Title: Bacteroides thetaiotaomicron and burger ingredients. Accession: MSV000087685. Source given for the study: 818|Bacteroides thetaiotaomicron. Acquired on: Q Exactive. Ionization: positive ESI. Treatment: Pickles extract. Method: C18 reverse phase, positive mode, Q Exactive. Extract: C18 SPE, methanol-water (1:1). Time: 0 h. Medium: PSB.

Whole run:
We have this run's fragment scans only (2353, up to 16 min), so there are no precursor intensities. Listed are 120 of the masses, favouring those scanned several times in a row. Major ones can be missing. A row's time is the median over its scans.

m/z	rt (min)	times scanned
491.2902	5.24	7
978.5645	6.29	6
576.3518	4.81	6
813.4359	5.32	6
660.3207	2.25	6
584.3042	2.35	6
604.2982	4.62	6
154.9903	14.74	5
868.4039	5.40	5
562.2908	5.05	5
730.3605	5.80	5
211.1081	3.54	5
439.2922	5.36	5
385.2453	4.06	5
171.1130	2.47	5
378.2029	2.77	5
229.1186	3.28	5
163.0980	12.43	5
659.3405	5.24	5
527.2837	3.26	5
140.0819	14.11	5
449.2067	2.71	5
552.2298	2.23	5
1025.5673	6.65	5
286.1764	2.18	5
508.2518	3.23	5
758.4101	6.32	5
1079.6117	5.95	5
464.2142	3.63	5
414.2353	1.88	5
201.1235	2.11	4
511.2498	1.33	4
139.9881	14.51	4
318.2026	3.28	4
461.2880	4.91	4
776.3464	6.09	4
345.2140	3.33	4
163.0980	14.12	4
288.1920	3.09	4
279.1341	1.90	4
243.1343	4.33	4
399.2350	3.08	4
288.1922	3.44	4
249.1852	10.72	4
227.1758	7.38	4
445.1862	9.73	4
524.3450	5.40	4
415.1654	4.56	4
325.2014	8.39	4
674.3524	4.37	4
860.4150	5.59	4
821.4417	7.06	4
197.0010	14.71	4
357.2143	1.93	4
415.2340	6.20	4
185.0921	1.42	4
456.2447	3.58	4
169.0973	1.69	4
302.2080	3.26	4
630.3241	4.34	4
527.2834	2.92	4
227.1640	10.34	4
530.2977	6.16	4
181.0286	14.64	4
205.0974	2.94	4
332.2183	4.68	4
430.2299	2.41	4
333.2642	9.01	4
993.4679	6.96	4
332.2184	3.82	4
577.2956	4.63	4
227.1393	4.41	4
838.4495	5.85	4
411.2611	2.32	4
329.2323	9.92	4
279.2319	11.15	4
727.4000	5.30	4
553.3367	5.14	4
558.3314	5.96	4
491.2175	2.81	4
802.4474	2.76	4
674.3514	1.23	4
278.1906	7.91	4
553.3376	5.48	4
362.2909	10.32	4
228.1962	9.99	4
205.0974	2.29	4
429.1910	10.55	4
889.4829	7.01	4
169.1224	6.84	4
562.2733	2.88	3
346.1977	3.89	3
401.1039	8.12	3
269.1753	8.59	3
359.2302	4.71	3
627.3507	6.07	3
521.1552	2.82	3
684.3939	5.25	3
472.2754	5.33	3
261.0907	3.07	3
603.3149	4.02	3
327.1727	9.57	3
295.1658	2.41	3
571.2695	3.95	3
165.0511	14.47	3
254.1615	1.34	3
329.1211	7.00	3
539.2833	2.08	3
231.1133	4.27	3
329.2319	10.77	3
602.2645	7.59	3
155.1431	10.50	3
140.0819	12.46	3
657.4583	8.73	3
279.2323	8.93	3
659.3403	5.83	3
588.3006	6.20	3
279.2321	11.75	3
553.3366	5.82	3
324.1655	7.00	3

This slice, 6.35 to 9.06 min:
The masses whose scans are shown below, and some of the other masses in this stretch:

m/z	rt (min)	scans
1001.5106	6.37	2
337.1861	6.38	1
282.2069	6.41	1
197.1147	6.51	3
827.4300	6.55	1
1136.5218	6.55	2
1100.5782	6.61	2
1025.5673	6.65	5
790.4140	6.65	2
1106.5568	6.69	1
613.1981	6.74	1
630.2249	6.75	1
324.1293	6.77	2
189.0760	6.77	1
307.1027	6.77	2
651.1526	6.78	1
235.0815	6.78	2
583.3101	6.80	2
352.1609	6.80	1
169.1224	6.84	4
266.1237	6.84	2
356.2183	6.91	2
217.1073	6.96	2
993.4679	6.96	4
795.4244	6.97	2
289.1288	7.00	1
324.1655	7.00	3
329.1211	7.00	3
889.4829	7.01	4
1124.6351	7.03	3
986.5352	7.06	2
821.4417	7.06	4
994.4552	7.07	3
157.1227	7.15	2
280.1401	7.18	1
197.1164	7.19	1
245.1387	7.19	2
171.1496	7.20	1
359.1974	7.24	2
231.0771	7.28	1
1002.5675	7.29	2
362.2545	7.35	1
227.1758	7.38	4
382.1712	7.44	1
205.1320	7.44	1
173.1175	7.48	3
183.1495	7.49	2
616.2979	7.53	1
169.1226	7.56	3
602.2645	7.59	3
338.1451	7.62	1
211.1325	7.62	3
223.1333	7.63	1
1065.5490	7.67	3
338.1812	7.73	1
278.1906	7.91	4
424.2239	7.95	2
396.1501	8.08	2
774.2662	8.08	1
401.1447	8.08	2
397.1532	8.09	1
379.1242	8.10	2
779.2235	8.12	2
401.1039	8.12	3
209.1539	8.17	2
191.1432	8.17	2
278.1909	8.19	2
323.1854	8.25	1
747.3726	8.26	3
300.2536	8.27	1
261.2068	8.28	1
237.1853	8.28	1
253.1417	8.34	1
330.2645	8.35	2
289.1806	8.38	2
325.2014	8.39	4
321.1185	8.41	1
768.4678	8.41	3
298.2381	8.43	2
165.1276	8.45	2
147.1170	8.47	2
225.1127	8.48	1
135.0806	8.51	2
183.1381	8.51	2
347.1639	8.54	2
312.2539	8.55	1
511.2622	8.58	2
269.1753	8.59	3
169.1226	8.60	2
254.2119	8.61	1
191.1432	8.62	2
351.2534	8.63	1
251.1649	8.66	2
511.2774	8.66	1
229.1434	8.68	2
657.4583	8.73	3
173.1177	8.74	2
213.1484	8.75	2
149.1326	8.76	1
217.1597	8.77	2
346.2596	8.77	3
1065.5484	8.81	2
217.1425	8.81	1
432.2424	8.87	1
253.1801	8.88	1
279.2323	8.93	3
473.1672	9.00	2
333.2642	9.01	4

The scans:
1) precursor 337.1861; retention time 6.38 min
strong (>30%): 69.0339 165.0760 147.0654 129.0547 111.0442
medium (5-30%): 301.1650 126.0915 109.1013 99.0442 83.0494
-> Ion C15H29O8+; neutral C15H28O8, RDBE 2; structure open.
Fragment ions: m/z 69.0339 C4H5O+; m/z 83.0494 C5H7O+; m/z 99.0442 C5H7O2+; m/z 109.1013 C8H13+; m/z 111.0442 C6H7O2+; m/z 129.0547 C6H9O3+; m/z 147.0654 C6H11O4+; m/z 165.0760 C6H13O5+; m/z 301.1650 C15H25O6+ loss of 2 H2O

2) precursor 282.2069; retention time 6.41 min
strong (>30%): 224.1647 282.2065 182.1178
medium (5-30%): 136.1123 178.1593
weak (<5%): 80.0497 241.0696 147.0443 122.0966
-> C16H28NO3+ fits the precursor's mass; [M+H]+ of C16H27NO3. Structure not assigned.
Fragment ions: m/z 80.0497 C5H6N+; m/z 136.1123 C9H14N+; m/z 178.1593 C12H20N+; m/z 182.1178 C10H16NO2+; m/z 224.1647 C13H22NO2+ loss of C3H6O; m/z 282.2065 C16H28NO3+ precursor

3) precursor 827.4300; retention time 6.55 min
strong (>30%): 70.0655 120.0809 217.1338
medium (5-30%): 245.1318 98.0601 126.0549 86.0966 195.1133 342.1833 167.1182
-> Ion C40H59N8O11+, likely [M+H]+ of C40H58N8O11; structure open.
Fragment ions: m/z 70.0655 C4H8N+; m/z 86.0966 C5H12N+; m/z 98.0601 C5H8NO+; m/z 120.0809 C8H10N+; m/z 126.0549 C6H8NO2+; m/z 167.1182 C9H15N2O+; m/z 195.1133 C10H15N2O2+; m/z 217.1338 C13H17N2O+

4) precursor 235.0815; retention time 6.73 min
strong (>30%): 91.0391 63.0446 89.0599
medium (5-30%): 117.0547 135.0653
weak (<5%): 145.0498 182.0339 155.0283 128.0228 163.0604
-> Ion formula C9H15O7+; adduct and structure open.
Fragment ions: m/z 63.0446 C2H7O2+; m/z 89.0599 C4H9O2+; m/z 91.0391 C3H7O3+; m/z 117.0547 C5H9O3+; m/z 135.0653 C5H11O4+; m/z 145.0498 C6H9O4+ loss of C3H6O3

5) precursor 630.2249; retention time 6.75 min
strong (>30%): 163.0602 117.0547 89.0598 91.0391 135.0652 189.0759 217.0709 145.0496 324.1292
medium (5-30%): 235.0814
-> Ion formula C24H40NO18+; adduct and structure open.
Fragment ions: m/z 89.0598 C4H9O2+; m/z 91.0391 C3H7O3+; m/z 117.0547 C5H9O3+; m/z 135.0652 C5H11O4+; m/z 145.0496 C6H9O4+; m/z 163.0602 C6H11O5+; m/z 189.0759 C8H13O5+; m/z 217.0709 C9H13O6+; m/z 235.0814 C9H15O7+; m/z 324.1292 C12H22NO9+

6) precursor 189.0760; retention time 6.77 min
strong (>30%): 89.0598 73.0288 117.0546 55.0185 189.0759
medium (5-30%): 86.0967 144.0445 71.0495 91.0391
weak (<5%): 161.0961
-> Level 4: C8H13O5+.
Fragment ions: m/z 55.0185 C3H3O+; m/z 71.0495 C4H7O+; m/z 73.0288 C3H5O2+; m/z 89.0598 C4H9O2+; m/z 91.0391 C3H7O3+ loss of C5H6O2; m/z 117.0546 C5H9O3+ loss of C3H4O2; m/z 189.0759 C8H13O5+ precursor

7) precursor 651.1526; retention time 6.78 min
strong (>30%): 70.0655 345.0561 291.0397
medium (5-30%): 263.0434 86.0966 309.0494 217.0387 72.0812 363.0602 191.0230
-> Small ions: 86.0966 C5H12N+, 72.0812 C4H10N+, 70.0655 C4H8N+.

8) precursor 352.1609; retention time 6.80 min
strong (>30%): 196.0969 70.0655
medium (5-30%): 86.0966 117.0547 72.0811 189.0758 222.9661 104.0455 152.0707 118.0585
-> Small ions: 152.0707 C8H10NO2+, 117.0547 C5H9O3+, 86.0966 C5H12N+, 72.0811 C4H10N+, 70.0655 C4H8N+.

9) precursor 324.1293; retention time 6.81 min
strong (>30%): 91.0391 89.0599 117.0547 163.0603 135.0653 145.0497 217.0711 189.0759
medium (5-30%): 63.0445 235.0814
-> Ion formula C12H22NO9+; adduct and structure open.
Fragment ions: m/z 63.0445 C2H7O2+; m/z 89.0599 C4H9O2+; m/z 91.0391 C3H7O3+; m/z 117.0547 C5H9O3+; m/z 135.0653 C5H11O4+; m/z 145.0497 C6H9O4+; m/z 163.0603 C6H11O5+; m/z 189.0759 C8H13O5+; m/z 217.0711 C9H13O6+; m/z 235.0814 C9H15O7+ loss of C3H7NO2

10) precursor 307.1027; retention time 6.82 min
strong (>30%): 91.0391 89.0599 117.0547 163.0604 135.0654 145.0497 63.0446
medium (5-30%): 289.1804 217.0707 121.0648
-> Ion formula C12H19O9+; adduct and structure open.
Fragment ions: m/z 63.0446 C2H7O2+; m/z 89.0599 C4H9O2+; m/z 91.0391 C3H7O3+; m/z 117.0547 C5H9O3+; m/z 121.0648 C8H9O+; m/z 135.0654 C5H11O4+; m/z 145.0497 C6H9O4+; m/z 163.0604 C6H11O5+; m/z 217.0707 C9H13O6+ loss of C3H6O3

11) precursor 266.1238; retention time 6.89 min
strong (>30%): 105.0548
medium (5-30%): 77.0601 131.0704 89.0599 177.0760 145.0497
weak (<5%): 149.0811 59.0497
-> Ion formula C10H20NO7+; adduct and structure open.
Fragment ions: m/z 77.0601 C3H9O2+; m/z 89.0599 C4H9O2+; m/z 105.0548 C4H9O3+; m/z 131.0704 C6H11O3+; m/z 145.0497 C6H9O4+; m/z 177.0760 C7H13O5+ loss of C3H7NO2

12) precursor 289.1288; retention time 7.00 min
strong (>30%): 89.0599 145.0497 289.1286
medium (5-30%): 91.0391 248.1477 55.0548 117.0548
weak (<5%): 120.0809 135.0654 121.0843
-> Best ion formula, uncertain: C13H21O7+.
Fragment ions: m/z 55.0548 C4H7+; m/z 89.0599 C4H9O2+; m/z 91.0391 C3H7O3+; m/z 117.0548 C5H9O3+; m/z 145.0497 C6H9O4+; m/z 289.1286 C13H21O7+ precursor

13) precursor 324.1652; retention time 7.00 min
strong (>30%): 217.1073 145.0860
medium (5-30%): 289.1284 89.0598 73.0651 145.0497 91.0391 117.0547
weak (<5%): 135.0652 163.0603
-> Ion formula C13H26NO8+; adduct and structure open.
Fragment ions: m/z 73.0651 C4H9O+; m/z 89.0598 C4H9O2+; m/z 91.0391 C3H7O3+; m/z 117.0547 C5H9O3+; m/z 145.0497 C6H9O4+; m/z 145.0860 C7H13O3+; m/z 217.1073 C10H17O5+; m/z 289.1284 C13H21O7+ loss of H2O + NH3

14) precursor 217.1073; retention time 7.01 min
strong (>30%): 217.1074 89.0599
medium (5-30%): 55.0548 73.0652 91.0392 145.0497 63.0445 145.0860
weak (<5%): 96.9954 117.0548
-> Level 4: C10H17O5+.
Fragment ions: m/z 55.0548 C4H7+; m/z 63.0445 C2H7O2+; m/z 73.0652 C4H9O+; m/z 89.0599 C4H9O2+; m/z 91.0392 C3H7O3+; m/z 117.0548 C5H9O3+; m/z 145.0497 C6H9O4+ loss of C4H8O; m/z 145.0860 C7H13O3+ loss of C3H4O2; m/z 217.1074 C10H17O5+ precursor

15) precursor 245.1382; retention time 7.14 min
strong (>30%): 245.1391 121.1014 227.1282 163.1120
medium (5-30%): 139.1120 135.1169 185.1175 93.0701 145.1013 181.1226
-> C12H21O5+ fits the precursor's mass; [M+H]+ of C12H20O5. Structure not assigned.
Fragment ions: m/z 93.0701 C7H9+; m/z 121.1014 C9H13+; m/z 135.1169 C10H15+; m/z 139.1120 C9H15O+; m/z 145.1013 C11H13+; m/z 163.1120 C11H15O+; m/z 181.1226 C11H17O2+ loss of CH2O2 + H2O; m/z 185.1175 C10H17O3+ loss of C2H4O2; m/z 227.1282 C12H19O4+ loss of H2O; m/z 245.1391 C12H21O5+ precursor

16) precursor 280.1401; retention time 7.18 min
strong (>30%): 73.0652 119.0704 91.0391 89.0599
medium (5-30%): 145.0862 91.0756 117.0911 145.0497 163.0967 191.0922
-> Ion C11H22NO7+, likely [M+NH4]+ of C11H18O7; structure open.
Candidates for C11H18O7 [M+NH4]+, with the chance of each: CCOC(=O)C(C)OC(=O)C(C)OC(=O)C(C)O, p=0.18; none of these, p=0.82
Fragment ions: m/z 73.0652 C4H9O+; m/z 89.0599 C4H9O2+; m/z 91.0391 C3H7O3+; m/z 91.0756 C4H11O2+; m/z 117.0911 C6H13O2+; m/z 119.0704 C5H11O3+; m/z 145.0497 C6H9O4+; m/z 145.0862 C7H13O3+; m/z 163.0967 C7H15O4+; m/z 191.0922 C8H15O5+ loss of C3H7NO2

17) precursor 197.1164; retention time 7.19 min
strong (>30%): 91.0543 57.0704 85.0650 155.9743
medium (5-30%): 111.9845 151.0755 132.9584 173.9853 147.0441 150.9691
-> Neutral losses: C2H6O to 151.0755. Small ions: 91.0543 C7H7+, 85.0650 C5H9O+, 57.0704 C4H9+.

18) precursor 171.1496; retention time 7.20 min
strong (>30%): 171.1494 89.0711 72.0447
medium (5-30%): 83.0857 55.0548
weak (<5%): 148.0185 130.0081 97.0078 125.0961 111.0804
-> Ion C9H19N2O+, likely [M+H]+ of C9H18N2O; structure open.
Candidates for C9H18N2O [M+H]+, with the chance of each: 3-Cyclohexyl-1,1-dimethylurea, CN(C)C(=O)NC1CCCCC1, p=0.50; none of these, p=0.50
Fragment ions: m/z 55.0548 C4H7+; m/z 72.0447 C3H6NO+ loss of C6H13N; m/z 83.0857 C6H11+ loss of C3H8N2O; m/z 89.0711 C3H9N2O+ loss of C6H10; m/z 171.1494 C9H19N2O+ precursor

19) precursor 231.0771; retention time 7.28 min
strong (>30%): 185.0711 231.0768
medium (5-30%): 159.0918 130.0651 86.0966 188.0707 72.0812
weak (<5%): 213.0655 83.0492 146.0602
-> Ion formula C12H11N2O3+; adduct and structure open.
Fragment ions: m/z 83.0492 C5H7O+; m/z 130.0651 C9H8N+; m/z 159.0918 C10H11N2+ loss of C2O3; m/z 185.0711 C11H9N2O+ loss of CH2O2; m/z 188.0707 C11H10NO2+ loss of HNCO; m/z 213.0655 C12H9N2O2+ loss of H2O; m/z 231.0768 C12H11N2O3+ precursor

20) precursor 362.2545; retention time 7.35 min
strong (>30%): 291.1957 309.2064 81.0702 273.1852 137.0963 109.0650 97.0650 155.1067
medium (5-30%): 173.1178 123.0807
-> Ion formula C18H36NO6+; adduct and structure open.
Fragment ions: m/z 81.0702 C6H9+; m/z 97.0650 C6H9O+; m/z 109.0650 C7H9O+; m/z 123.0807 C8H11O+; m/z 137.0963 C9H13O+; m/z 155.1067 C9H15O2+; m/z 173.1178 C9H17O3+; m/z 273.1852 C18H25O2+; m/z 291.1957 C18H27O3+; m/z 309.2064 C18H29O4+ loss of 2 H2O + NH3

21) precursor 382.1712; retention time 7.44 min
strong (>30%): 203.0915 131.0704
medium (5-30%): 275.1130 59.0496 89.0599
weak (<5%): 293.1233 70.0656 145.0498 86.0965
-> Ion C15H28NO10+, likely [M+NH4]+ of C15H24O10; structure open. Class: Carboxylic acids and derivatives.
Candidates for C15H24O10 [M+NH4]+, with the chance of each: CC(O)C(=O)OC(C)C(=O)OCCCOC(=O)C(C)OC(=O)C(C)O, p=0.35; CC(COC(=O)C(C)OC(=O)C(C)O)OC(=O)C(C)OC(=O)C(C)O (in silico), p=0.09; none of these, p=0.56
Fragment ions: m/z 59.0496 C3H7O+; m/z 89.0599 C4H9O2+; m/z 131.0704 C6H11O3+; m/z 203.0915 C9H15O5+; m/z 275.1130 C12H19O7+; m/z 293.1233 C12H21O8+ loss of C3H7NO2

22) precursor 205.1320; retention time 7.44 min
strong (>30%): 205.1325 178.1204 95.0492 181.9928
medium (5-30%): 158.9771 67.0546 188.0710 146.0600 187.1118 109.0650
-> Ion formula C10H18N2NaO+; adduct and structure open. Another ion of the same compound would help confirm this.
Fragment ions: m/z 67.0546 C5H7+; m/z 95.0492 C6H7O+; m/z 109.0650 C7H9O+ loss of C3H9N2Na; m/z 178.1204 C9H17NNaO+ loss of HCN; m/z 205.1325 C10H18N2NaO+ precursor

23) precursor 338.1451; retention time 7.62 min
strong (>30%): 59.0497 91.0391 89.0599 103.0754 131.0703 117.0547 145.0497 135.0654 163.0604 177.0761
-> Ion formula C13H24NO9+; adduct and structure open.
Fragment ions: m/z 59.0497 C3H7O+; m/z 89.0599 C4H9O2+; m/z 91.0391 C3H7O3+; m/z 103.0754 C5H11O2+; m/z 117.0547 C5H9O3+; m/z 131.0703 C6H11O3+; m/z 135.0654 C5H11O4+; m/z 145.0497 C6H9O4+; m/z 163.0604 C6H11O5+; m/z 177.0761 C7H13O5+

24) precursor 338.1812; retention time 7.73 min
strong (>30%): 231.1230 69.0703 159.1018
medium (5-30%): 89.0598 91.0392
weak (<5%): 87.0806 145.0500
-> Ion C14H28NO8+, likely [M+NH4]+ of C14H24O8; structure open.
Fragment ions: m/z 69.0703 C5H9+; m/z 89.0598 C4H9O2+; m/z 91.0392 C3H7O3+; m/z 159.1018 C8H15O3+; m/z 231.1230 C11H19O5+

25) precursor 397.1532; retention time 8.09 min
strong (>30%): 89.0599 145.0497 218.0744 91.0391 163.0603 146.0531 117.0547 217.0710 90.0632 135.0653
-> [M+NH4]+ of C15H22O11; best candidate, uncertain: CC(O)C(=O)OC(C)C(=O)OC(C)C(=O)OC(C)C(=O)OC(C)C(=O)O. What was isolated is the M+1 isotope of that ion.

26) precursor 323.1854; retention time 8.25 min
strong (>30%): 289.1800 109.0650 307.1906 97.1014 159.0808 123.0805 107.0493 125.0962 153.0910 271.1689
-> Ion formula C18H27O5+; adduct and structure open. A better scan would help confirm this.
Fragment ions: m/z 97.1014 C7H13+; m/z 107.0493 C7H7O+; m/z 109.0650 C7H9O+; m/z 123.0805 C8H11O+; m/z 125.0962 C8H13O+; m/z 153.0910 C9H13O2+; m/z 159.0808 C11H11O+

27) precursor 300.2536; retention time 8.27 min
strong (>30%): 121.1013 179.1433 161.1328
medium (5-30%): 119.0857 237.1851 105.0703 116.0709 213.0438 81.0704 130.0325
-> Ion C17H34NO3+, likely [M+NH4]+ of C17H30O3; structure open.
Fragment ions: m/z 81.0704 C6H9+; m/z 105.0703 C8H9+; m/z 119.0857 C9H11+; m/z 121.1013 C9H13+; m/z 161.1328 C12H17+; m/z 237.1851 C15H25O2+

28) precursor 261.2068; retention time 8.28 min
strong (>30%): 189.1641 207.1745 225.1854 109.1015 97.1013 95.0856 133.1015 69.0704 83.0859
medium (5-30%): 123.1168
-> Neutral losses: 2 H2O to 225.1854, 3 H2O to 207.1745. Small ions: 97.1013 C7H13+, 83.0859 C6H11+, 69.0704 C5H9+.

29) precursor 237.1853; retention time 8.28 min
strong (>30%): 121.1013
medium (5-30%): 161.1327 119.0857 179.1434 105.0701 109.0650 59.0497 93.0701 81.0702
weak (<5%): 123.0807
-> Ion formula C15H25O2+; adduct and structure open.
Fragment ions: m/z 59.0497 C3H7O+; m/z 81.0702 C6H9+; m/z 93.0701 C7H9+; m/z 105.0701 C8H9+; m/z 109.0650 C7H9O+; m/z 119.0857 C9H11+; m/z 121.1013 C9H13+; m/z 123.0807 C8H11O+; m/z 161.1327 C12H17+ loss of C3H8O2; m/z 179.1434 C12H19O+ loss of C3H6O

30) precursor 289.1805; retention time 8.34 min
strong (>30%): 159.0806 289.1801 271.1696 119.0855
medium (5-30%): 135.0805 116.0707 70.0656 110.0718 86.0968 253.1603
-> Formula only (level 4): ion C18H25O3+; adduct uncertain.
Fragment ions: m/z 119.0855 C9H11+; m/z 135.0805 C9H11O+; m/z 159.0806 C11H11O+; m/z 271.1696 C18H23O2+ loss of H2O; m/z 289.1801 C18H25O3+ precursor

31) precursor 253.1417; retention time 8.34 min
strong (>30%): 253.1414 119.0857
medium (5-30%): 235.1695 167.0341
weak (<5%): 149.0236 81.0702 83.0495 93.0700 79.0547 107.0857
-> Ion C12H22NaO4+, likely [M+Na]+ of C12H22O4; structure open. Another ion of the same compound would help confirm this.
Fragment ions: m/z 79.0547 C6H7+; m/z 81.0702 C6H9+; m/z 83.0495 C5H7O+; m/z 93.0700 C7H9+; m/z 107.0857 C8H11+; m/z 119.0857 C9H11+; m/z 253.1414 C12H22NaO4+ precursor

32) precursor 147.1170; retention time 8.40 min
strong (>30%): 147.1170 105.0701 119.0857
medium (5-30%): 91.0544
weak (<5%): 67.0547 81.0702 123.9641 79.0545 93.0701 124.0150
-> Ion formula C11H15+; adduct and structure open.
Fragment ions: m/z 67.0547 C5H7+ loss of C6H8; m/z 79.0545 C6H7+ loss of C5H8; m/z 81.0702 C6H9+ loss of C5H6; m/z 91.0544 C7H7+ loss of C4H8; m/z 93.0701 C7H9+ loss of C4H6; m/z 105.0701 C8H9+ loss of C3H6; m/z 119.0857 C9H11+ loss of C2H4; m/z 147.1170 C11H15+ precursor

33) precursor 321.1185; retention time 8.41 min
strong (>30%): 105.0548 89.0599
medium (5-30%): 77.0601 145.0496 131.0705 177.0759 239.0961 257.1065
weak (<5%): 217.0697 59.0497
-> Best ion formula, uncertain: C13H21O9+.
Fragment ions: m/z 77.0601 C3H9O2+; m/z 89.0599 C4H9O2+; m/z 105.0548 C4H9O3+; m/z 131.0705 C6H11O3+; m/z 145.0496 C6H9O4+; m/z 177.0759 C7H13O5+

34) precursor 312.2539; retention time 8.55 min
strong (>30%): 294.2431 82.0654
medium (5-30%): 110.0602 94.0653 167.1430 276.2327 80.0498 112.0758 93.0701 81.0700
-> Ion formula C18H34NO3+; adduct and structure open.
Fragment ions: m/z 80.0498 C5H6N+; m/z 81.0700 C6H9+; m/z 82.0654 C5H8N+; m/z 93.0701 C7H9+; m/z 94.0653 C6H8N+; m/z 110.0602 C6H8NO+; m/z 112.0758 C6H10NO+; m/z 167.1430 C11H19O+; m/z 276.2327 C18H30NO+ loss of 2 H2O; m/z 294.2431 C18H32NO2+ loss of H2O

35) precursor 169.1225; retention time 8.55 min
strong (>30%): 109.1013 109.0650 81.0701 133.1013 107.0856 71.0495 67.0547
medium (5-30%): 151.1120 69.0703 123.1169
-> [M+H-H2O]+, C10H18O3, CCCCCC=CC(O)CC(=O)O, 3-hydroxy-4-decenoic acid [level 2] In shorthand, FA 10:1;O.
Fragment ions: m/z 67.0547 C5H7+; m/z 69.0703 C5H9+; m/z 71.0495 C4H7O+ loss of C6H10O; m/z 81.0701 C6H9+ loss of C4H8O2; m/z 107.0856 C8H11+ loss of C2H6O2; m/z 109.0650 C7H9O+ loss of C3H8O; m/z 109.1013 C8H13+ loss of C2H4O2; m/z 123.1169 C9H15+ loss of CH2O2; m/z 133.1013 C10H13+ loss of 2 H2O; m/z 151.1120 C10H15O+ loss of H2O

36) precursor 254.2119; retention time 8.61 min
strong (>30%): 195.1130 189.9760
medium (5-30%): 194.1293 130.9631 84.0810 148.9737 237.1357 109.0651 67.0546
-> Small ions: 109.0651 C7H9O+, 84.0810 C5H10N+, 67.0546 C5H7+.

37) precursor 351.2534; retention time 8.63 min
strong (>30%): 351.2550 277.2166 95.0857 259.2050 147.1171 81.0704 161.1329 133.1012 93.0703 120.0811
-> Small ions: 161.1329 C12H17+, 147.1171 C11H15+, 133.1012 C10H13+, 120.0811 C8H10N+, 95.0857 C7H11+, 93.0703 C7H9+, 81.0704 C6H9+.

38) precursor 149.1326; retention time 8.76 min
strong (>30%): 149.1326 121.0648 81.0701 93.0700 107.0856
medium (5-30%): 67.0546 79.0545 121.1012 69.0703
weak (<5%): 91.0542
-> Ion formula C11H17+; adduct and structure open.
Fragment ions: m/z 67.0546 C5H7+ loss of C6H10; m/z 69.0703 C5H9+ loss of C6H8; m/z 79.0545 C6H7+ loss of C5H10; m/z 81.0701 C6H9+ loss of C5H8; m/z 91.0542 C7H7+ loss of C4H10; m/z 93.0700 C7H9+ loss of C4H8; m/z 107.0856 C8H11+ loss of C3H6; m/z 121.1012 C9H13+ loss of C2H4; m/z 149.1326 C11H17+ precursor

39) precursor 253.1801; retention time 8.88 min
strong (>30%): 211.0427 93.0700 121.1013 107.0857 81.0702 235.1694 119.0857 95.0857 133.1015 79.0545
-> Ion formula C15H25O3+; adduct and structure open.
Fragment ions: m/z 79.0545 C6H7+; m/z 81.0702 C6H9+; m/z 93.0700 C7H9+; m/z 95.0857 C7H11+; m/z 107.0857 C8H11+; m/z 119.0857 C9H11+; m/z 121.1013 C9H13+; m/z 133.1015 C10H13+; m/z 235.1694 C15H23O2+ loss of H2O

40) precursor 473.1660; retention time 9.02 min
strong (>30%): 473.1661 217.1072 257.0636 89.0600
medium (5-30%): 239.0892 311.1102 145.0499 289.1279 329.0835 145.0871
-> Small ions: 145.0499 C6H9O4+, 89.0600 C4H9O2+.

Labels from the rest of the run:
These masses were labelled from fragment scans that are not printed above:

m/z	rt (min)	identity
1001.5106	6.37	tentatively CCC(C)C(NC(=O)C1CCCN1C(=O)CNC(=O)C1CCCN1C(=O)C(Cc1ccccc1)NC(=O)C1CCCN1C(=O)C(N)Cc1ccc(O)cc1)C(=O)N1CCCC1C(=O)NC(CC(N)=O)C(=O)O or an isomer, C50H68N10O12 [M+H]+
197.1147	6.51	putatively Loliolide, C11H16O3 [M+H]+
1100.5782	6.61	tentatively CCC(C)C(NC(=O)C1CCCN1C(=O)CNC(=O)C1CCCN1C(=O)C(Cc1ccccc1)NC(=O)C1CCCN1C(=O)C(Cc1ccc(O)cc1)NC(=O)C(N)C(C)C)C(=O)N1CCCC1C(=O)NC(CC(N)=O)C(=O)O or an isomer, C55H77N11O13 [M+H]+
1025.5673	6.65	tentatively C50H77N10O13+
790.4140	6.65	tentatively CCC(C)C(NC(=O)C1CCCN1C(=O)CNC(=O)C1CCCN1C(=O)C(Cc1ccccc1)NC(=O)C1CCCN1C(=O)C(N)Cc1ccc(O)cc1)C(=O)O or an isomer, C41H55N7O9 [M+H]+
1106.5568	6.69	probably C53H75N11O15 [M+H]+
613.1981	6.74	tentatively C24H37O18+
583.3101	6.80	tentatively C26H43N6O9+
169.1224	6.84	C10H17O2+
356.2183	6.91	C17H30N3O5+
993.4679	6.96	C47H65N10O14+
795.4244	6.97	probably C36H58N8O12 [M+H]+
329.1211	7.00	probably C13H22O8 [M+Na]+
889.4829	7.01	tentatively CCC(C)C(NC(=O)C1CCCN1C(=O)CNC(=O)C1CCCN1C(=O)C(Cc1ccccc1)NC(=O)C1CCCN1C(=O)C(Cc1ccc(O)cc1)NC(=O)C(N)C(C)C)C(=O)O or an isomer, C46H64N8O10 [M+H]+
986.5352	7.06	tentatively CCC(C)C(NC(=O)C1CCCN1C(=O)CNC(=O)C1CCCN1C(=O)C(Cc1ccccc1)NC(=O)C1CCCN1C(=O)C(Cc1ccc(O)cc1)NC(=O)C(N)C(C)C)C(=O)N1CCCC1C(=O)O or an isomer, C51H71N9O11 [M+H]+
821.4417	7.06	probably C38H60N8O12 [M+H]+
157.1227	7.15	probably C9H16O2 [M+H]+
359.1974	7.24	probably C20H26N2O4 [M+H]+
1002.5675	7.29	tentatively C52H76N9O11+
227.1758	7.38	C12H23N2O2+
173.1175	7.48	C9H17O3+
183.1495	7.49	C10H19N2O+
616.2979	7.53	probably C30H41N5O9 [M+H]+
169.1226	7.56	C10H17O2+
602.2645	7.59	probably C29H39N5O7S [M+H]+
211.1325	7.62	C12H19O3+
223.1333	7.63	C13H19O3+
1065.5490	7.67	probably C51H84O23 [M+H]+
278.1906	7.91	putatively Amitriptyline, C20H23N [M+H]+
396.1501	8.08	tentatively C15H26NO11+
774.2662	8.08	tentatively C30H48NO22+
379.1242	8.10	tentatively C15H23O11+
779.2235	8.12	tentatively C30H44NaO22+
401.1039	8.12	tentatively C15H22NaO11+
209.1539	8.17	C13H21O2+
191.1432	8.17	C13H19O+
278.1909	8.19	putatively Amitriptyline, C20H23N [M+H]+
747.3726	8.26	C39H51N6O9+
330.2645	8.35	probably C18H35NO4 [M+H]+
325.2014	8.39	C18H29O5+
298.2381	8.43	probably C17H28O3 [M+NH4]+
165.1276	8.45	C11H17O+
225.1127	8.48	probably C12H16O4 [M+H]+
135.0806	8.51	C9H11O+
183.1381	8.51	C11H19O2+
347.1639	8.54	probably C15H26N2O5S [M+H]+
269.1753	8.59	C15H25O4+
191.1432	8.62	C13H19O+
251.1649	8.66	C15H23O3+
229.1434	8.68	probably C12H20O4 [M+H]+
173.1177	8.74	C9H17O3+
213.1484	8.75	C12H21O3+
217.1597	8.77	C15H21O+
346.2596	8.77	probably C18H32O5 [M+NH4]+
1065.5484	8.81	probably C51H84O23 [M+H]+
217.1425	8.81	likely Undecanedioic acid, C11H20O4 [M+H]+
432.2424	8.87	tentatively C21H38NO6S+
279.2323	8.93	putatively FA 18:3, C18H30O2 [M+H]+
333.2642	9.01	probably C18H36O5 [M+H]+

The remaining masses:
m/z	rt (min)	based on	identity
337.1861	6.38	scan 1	C15H29O8+
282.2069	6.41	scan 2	probably C16H27NO3 [M+H]+
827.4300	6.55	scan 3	probably C40H58N8O11 [M+H]+
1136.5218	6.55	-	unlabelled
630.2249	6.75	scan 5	C24H40NO18+
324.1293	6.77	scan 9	C12H22NO9+
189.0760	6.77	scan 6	C8H13O5+
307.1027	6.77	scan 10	C12H19O9+
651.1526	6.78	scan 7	unlabelled
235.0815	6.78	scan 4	C9H15O7+
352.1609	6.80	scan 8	unlabelled
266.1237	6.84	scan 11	C10H20NO7+
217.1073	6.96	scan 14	C10H17O5+
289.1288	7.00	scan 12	tentatively C13H21O7+
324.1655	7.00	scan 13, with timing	probably [M+NH4]+ of the molecule that gives 329.1211 (C13H22O8)
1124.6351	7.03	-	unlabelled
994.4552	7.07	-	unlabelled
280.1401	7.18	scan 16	probably C11H18O7 [M+NH4]+
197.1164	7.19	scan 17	unlabelled
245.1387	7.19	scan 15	probably C12H20O5 [M+H]+
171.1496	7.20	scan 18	probably C9H18N2O [M+H]+
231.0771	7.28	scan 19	C12H11N2O3+
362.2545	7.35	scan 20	C18H36NO6+
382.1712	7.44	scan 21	probably C15H24O10 [M+NH4]+
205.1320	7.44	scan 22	probably C10H18N2NaO+
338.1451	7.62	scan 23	C13H24NO9+
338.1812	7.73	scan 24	probably C14H24O8 [M+NH4]+
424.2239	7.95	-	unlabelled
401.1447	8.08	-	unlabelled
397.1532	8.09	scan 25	perhaps an isotope peak of C15H26NO11+
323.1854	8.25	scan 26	probably C18H27O5+
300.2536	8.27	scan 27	probably C17H30O3 [M+NH4]+
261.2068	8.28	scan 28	unlabelled
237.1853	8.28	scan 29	C15H25O2+
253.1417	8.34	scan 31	probably C12H22O4 [M+Na]+
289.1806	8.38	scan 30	C18H25O3+
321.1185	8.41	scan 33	tentatively C13H21O9+
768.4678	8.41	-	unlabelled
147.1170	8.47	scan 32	C11H15+
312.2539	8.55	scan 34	C18H34NO3+
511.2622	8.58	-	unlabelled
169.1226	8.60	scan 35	putatively 3-hydroxy-4-decenoic acid, C10H18O3 [M+H-H2O]+
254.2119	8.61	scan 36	unlabelled
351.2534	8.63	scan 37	unlabelled
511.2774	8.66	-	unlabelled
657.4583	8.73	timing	probably [2M+H]+ of the molecule that gives 346.2596 (C18H32O5)
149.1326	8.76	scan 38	C11H17+
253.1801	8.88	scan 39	C15H25O3+
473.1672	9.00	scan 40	unlabelled

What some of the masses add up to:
- At 7.00 min, 2 masses probably come from one molecule, C13H22O8: 329.1211 [M+Na]+ and 324.1655 [M+NH4]+.
- At 8.77 min, 2 masses probably come from one molecule, C18H32O5: 346.2596 [M+NH4]+ and 657.4583 [2M+H]+.